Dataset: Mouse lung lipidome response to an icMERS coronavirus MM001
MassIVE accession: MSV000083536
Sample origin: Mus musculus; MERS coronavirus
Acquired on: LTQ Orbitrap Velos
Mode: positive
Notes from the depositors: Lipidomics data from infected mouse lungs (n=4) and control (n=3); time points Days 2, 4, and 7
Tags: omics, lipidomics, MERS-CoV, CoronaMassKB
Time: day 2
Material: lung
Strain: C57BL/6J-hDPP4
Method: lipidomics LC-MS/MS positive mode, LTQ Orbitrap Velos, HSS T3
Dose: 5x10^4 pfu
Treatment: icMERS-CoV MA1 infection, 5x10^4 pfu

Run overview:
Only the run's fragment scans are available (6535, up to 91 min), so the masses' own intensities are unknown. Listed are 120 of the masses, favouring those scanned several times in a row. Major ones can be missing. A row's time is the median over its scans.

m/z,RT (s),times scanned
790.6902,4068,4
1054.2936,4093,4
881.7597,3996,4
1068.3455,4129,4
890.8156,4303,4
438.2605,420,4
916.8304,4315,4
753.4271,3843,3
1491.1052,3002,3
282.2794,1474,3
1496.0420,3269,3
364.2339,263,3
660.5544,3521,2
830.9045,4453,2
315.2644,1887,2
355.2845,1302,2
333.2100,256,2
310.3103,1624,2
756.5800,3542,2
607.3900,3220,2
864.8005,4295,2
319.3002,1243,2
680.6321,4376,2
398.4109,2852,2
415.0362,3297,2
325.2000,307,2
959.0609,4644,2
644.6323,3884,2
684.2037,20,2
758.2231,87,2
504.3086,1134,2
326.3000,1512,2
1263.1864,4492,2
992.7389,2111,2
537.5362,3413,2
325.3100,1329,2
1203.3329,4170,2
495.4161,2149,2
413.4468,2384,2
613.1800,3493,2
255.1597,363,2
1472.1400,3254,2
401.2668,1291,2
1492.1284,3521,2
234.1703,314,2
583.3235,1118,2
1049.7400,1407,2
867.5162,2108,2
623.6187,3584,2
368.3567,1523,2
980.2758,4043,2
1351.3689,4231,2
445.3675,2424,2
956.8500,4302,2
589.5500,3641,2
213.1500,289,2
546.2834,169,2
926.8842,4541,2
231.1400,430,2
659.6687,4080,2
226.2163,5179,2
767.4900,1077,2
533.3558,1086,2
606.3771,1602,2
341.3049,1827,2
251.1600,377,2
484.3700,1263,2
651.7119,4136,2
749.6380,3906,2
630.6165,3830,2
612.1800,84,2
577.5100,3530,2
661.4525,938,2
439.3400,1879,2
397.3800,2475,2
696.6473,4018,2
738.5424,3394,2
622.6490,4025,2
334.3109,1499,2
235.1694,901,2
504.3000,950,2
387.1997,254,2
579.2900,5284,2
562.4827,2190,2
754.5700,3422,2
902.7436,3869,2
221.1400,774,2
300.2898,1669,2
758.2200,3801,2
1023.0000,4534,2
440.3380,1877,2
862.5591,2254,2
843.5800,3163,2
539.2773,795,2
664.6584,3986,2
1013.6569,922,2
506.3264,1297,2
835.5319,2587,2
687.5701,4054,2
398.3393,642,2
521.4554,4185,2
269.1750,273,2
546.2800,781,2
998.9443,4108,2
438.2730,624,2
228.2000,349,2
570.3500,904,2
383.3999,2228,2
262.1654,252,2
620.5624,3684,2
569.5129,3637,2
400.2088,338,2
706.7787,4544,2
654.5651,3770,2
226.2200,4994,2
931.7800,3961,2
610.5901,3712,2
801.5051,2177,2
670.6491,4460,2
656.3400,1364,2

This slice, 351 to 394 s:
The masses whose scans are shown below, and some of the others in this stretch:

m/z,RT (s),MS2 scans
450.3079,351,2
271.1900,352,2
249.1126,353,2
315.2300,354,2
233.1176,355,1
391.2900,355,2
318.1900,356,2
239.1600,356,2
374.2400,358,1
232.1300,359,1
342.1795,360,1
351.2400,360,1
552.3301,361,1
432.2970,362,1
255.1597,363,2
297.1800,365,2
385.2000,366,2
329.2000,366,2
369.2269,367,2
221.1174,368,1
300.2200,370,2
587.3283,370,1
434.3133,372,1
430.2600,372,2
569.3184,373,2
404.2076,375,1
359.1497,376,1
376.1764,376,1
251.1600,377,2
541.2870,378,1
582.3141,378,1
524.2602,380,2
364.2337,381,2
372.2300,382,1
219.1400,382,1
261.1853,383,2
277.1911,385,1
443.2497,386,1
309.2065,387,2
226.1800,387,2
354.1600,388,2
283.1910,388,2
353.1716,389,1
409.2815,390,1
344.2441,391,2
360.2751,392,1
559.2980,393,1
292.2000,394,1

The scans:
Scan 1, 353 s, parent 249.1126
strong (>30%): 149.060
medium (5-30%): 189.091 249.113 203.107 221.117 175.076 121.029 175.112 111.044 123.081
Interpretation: Composition C14H17O4+; not identified further. (p = 1.00).
Fragment ions:
- m/z 111.044 C6H7O2+ (C8H10O2 lost)
- m/z 121.029 C7H5O2+ (C7H12O2 lost)
- m/z 123.081 C8H11O+ (C6H6O3 lost)
- m/z 149.060 C9H9O2+ (C5H8O2 lost)
- m/z 175.076 C11H11O2+ (C3H6O2 lost)
- m/z 175.112 C12H15O+ (C2H2O3 lost)
- m/z 189.091 C12H13O2+ (C2H4O2 lost)
- m/z 203.107 C13H15O2+ (CH2O2 lost)
- m/z 221.117 C13H17O3+ (CO lost)
- m/z 249.113 C14H17O4+ (precursor)

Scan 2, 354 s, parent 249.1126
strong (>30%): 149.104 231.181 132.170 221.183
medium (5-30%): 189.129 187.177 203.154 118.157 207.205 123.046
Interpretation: Composition C14H17O4+; not identified further. This scan alone may not settle the call. Some main peaks are unassigned, so the spectrum may be mixed.

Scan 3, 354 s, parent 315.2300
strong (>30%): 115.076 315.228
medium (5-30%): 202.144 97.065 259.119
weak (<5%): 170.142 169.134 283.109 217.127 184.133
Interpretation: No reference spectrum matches. Tentative formulas, best first: C16H31N2O4+ 0.10.

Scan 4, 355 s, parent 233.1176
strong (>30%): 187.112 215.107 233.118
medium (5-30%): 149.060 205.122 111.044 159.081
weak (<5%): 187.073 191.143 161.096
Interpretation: Composition C14H17O3+; not identified further. (p = 0.99).
Fragment ions:
- m/z 111.044 C6H7O2+ (C8H10O lost)
- m/z 149.060 C9H9O2+ (C5H8O lost)
- m/z 159.081 C11H11O+ (C3H6O2 lost)
- m/z 187.112 C13H15O+ (CH2O2 lost)
- m/z 205.122 C13H17O2+ (CO lost)
- m/z 215.107 C14H15O2+ (H2O lost)
- m/z 233.118 C14H17O3+ (precursor)

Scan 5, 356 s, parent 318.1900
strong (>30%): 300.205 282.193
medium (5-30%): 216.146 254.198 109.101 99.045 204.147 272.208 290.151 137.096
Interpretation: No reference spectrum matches. No formula scored well. Small ions: 109.101 C8H13+.

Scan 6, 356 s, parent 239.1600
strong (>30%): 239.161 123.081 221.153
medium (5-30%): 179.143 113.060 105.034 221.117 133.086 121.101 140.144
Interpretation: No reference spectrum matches. No formula scored well.

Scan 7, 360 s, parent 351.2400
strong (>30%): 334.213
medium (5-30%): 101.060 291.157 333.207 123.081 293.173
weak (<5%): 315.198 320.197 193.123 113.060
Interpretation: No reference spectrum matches. Tentative formulas, best first: C18H31N4O3+ 0.80; C21H32N2NaO+ 0.11. If right, neutral C18H30N4O3, [M+H]+. Assuming C18H31N4O3+: assigned product ions: 334.213 C18H28N3O3+, 320.197 C17H26N3O3+, 193.123 C12H17O2+, 123.081 C8H11O+, 113.060 C6H9O2+, 101.060 C5H9O2+. Neutral losses: NH3 to 334.213.

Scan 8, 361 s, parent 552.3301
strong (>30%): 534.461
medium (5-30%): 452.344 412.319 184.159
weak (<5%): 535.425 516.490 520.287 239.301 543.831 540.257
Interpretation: Composition C26H51NO9P+; not identified further. This scan alone may not settle the call. Some main peaks are unassigned, so the spectrum may be mixed.

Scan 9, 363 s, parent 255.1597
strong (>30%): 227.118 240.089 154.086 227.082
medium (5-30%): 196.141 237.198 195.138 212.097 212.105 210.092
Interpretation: Ion formula probably C14H23O4+. This spectrum alone may not be enough to confirm it.

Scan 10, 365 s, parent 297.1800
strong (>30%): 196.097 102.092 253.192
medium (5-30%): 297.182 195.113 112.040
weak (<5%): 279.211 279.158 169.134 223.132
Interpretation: Composition C15H25N2O4+; not identified further. (p = 0.98).
Fragment ions:
- m/z 102.092 C5H12NO+ (C10H13NO3 lost)
- m/z 112.040 C5H6NO2+ (C10H19NO2 lost)
- m/z 195.113 C10H15N2O2+ (C5H10O2 lost)
- m/z 196.097 C10H14NO3+ (C5H11NO lost)
- m/z 253.192 C14H25N2O2+ (CO2 lost)
- m/z 297.182 C15H25N2O4+ (precursor)

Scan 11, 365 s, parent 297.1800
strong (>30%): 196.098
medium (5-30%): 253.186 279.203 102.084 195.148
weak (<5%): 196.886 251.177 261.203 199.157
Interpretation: Composition C15H25N2O4+; not identified further. This scan alone may not settle the call. (p = 0.96).
Fragment ions:
- m/z 195.148 C11H19N2O+ (C4H6O3 lost)
- m/z 196.098 C10H14NO3+ (C5H11NO lost)

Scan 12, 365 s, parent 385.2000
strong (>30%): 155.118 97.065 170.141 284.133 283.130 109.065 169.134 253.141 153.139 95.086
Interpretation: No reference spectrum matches. No formula scored well. Small ions: 153.139 C9H17N2+, 95.086 C7H11+.

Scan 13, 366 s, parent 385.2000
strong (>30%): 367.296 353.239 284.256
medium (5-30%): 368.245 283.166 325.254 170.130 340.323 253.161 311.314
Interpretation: Ion formula probably C23H29O5+. Some main peaks are unassigned, so the spectrum may be mixed.

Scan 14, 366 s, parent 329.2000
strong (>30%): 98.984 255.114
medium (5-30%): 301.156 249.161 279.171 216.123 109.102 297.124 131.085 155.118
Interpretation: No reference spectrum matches. No formula scored well. Small ions: 109.102 C8H13+.

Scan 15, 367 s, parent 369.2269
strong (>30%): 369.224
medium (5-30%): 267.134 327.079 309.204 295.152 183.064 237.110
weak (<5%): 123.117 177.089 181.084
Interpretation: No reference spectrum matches. No formula scored well. Small ions: 123.117 C9H15+.

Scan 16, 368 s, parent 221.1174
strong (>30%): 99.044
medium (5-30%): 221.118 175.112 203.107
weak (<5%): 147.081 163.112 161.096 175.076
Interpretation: Composition C13H17O3+; not identified further. (p = 1.00).
Fragment ions:
- m/z 99.044 C5H7O2+ (C8H10O lost)
- m/z 175.112 C12H15O+ (CH2O2 lost)
- m/z 203.107 C13H15O2+ (H2O lost)
- m/z 221.118 C13H17O3+ (precursor)

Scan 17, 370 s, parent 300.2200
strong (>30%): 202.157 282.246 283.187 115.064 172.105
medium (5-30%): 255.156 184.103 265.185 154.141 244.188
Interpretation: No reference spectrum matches. No formula scored well. Neutral losses: H2O + NH3 to 265.185.

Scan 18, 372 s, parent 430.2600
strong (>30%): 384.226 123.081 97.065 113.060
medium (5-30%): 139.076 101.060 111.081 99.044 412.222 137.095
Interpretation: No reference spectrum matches. No formula scored well.

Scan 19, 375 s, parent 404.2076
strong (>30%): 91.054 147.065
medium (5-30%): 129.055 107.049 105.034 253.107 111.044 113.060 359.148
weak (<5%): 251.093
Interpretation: Composition C22H30NO6+; not identified further. (p = 0.94).
Fragment ions:
- m/z 91.054 C7H7+
- m/z 105.034 C7H5O+
- m/z 107.049 C7H7O+
- m/z 111.044 C6H7O2+
- m/z 113.060 C6H9O2+
- m/z 129.055 C6H9O3+
- m/z 147.065 C6H11O4+
- m/z 251.093 C13H15O5+ (C9H15NO lost)
- m/z 253.107 C13H17O5+ (C9H13NO lost)
- m/z 359.148 C20H23O6+ (C2H7N lost)

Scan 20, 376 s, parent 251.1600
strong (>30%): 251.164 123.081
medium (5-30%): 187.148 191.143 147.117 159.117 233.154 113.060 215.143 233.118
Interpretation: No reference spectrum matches. No formula scored well.

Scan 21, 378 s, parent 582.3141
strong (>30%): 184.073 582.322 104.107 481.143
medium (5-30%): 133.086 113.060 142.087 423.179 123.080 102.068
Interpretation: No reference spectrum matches. No formula scored well. Small ions: 104.107 C5H14NO+.

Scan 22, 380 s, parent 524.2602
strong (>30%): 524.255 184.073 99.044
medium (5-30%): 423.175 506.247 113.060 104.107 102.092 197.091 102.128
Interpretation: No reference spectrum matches. Tentative formulas, best first: C25H38N3O9+ 0.27. Small ions: 104.107 C5H14NO+, 102.128 C6H16N+.

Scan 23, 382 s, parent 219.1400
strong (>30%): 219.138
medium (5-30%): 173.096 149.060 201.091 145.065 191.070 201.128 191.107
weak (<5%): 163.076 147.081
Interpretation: Ion C14H19O2+, likely [M+H]+ of C14H18O2; structure open. (p = 0.82).
Fragment ions:
- m/z 145.065 C10H9O+ (C4H10O lost)
- m/z 147.081 C10H11O+ (C4H8O lost)
- m/z 149.060 C9H9O2+ (C5H10 lost)
- m/z 163.076 C10H11O2+ (C4H8 lost)
- m/z 173.096 C12H13O+ (C2H6O lost)
- m/z 191.107 C12H15O2+ (C2H4 lost)
- m/z 201.128 C14H17O+ (H2O lost)
- m/z 219.138 C14H19O2+ (precursor)

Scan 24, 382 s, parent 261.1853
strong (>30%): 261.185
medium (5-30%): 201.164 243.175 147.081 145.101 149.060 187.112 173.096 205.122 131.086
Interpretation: Composition C17H25O2+; not identified further. (p = 0.99).
Fragment ions:
- m/z 131.086 C10H11+ (C7H14O2 lost)
- m/z 145.101 C11H13+ (C6H12O2 lost)
- m/z 147.081 C10H11O+ (C7H14O lost)
- m/z 149.060 C9H9O2+ (C8H16 lost)
- m/z 173.096 C12H13O+ (C5H12O lost)
- m/z 187.112 C13H15O+ (C4H10O lost)
- m/z 201.164 C15H21+ (C2H4O2 lost)
- m/z 205.122 C13H17O2+ (C4H8 lost)
- m/z 243.175 C17H23O+ (H2O lost)
- m/z 261.185 C17H25O2+ (precursor)

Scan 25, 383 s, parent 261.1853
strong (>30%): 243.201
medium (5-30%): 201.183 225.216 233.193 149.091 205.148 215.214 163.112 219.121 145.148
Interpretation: Composition C17H25O2+; not identified further. This scan alone may not settle the call. Some main peaks are unassigned, so the spectrum may be mixed.

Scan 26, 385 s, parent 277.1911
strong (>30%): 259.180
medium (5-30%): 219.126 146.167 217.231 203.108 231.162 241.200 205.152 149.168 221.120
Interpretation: Ion formula probably C16H25N2O2+. (p = 0.84).
Possible structures for C16H21NO2 [M+NH4]+ (probability):
- Ramelteon, CCC(=O)NCCC1CCc2ccc3c(c21)CCO3 0.10
- not listed 0.90
Fragment ions:
- m/z 203.108 C13H15O2+ (C3H10N2 lost)
- m/z 259.180 C16H23N2O+ (H2O lost)

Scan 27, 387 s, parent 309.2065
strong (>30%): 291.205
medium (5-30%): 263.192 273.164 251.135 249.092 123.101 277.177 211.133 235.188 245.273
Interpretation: Composition C18H29O4+; not identified further. This scan alone may not settle the call. Some main peaks are unassigned, so the spectrum may be mixed.

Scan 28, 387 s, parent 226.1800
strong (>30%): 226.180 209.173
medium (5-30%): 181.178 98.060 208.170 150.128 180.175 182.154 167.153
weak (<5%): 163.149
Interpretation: Ion formula probably C13H24NO2+. (p = 0.60).
Fragment ions:
- m/z 98.060 C5H8NO+ (C8H16O lost)
- m/z 150.128 C10H16N+ (C3H8O2 lost)
- m/z 163.149 C12H19+ (CH5NO2 lost)
- m/z 180.175 C12H22N+ (CH2O2 lost)
- m/z 182.154 C11H20NO+ (C2H4O lost)
- m/z 208.170 C13H22NO+ (H2O lost)
- m/z 226.180 C13H24NO2+ (precursor)

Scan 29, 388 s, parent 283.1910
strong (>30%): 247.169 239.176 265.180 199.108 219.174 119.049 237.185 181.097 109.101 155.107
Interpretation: Ion formula probably C16H27O4+. (p = 0.90).
Fragment ions:
- m/z 109.101 C8H13+ (C8H14O4 lost)
- m/z 119.049 C8H7O+
- m/z 155.107 C9H15O2+ (C7H12O2 lost)
- m/z 219.174 C15H23O+ (CH2O2 + H2O lost)
- m/z 237.185 C15H25O2+ (CH2O2 lost)
- m/z 247.169 C16H23O2+ (2 H2O lost)
- m/z 265.180 C16H25O3+ (H2O lost)

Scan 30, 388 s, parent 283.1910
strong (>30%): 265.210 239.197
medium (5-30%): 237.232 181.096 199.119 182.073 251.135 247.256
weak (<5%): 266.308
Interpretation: Ion formula probably C16H27O4+. This scan alone may not settle the call. Some main peaks are unassigned, so the spectrum may be mixed.

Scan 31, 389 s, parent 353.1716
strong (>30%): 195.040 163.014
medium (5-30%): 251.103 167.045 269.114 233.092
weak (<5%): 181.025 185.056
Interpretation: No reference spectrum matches. Tentative formulas, best first: C17H25N2O6+ 0.18.

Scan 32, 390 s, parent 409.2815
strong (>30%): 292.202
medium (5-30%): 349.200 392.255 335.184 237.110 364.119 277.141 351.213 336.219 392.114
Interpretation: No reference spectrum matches. Tentative formulas, best first: C21H37N4O4+ 0.47. Neutral losses: NH3 to 392.255.

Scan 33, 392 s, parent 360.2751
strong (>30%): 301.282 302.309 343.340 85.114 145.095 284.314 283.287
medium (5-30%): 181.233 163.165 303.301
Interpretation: Ion formula probably C19H38NO5+. This scan alone may not settle the call.

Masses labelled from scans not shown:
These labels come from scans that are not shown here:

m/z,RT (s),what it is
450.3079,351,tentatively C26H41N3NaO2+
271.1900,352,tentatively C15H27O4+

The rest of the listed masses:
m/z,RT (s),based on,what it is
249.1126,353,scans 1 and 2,C14H17O4+
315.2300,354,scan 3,unknown
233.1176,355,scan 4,C14H17O3+
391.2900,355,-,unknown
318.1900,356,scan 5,unknown
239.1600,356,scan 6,unknown
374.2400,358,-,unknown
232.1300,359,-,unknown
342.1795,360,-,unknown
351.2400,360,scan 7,unknown
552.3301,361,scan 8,probably C26H51NO9P+ (the spectrum may be mixed)
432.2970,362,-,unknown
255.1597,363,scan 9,tentatively C14H23O4+
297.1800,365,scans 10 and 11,C15H25N2O4+
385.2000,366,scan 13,tentatively C23H29O5+ (the spectrum may be mixed)
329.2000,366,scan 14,unknown
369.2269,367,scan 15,unknown
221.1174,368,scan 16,C13H17O3+
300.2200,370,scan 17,unknown
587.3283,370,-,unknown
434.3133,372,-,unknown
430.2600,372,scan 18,unknown
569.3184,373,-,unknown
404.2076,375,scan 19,C22H30NO6+
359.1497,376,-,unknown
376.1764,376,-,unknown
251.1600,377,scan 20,unknown
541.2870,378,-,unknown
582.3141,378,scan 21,unknown
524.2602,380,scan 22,unknown
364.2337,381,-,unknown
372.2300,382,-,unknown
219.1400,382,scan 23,probably C14H18O2 [M+H]+
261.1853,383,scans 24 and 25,C17H25O2+
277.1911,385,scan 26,tentatively C16H25N2O2+
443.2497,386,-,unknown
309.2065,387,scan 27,probably C18H29O4+ (the spectrum may be mixed)
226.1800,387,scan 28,tentatively C13H24NO2+
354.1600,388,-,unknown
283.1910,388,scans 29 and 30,tentatively C16H27O4+
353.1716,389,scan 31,unknown
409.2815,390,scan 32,unknown
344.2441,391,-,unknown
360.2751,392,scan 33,tentatively C19H38NO5+
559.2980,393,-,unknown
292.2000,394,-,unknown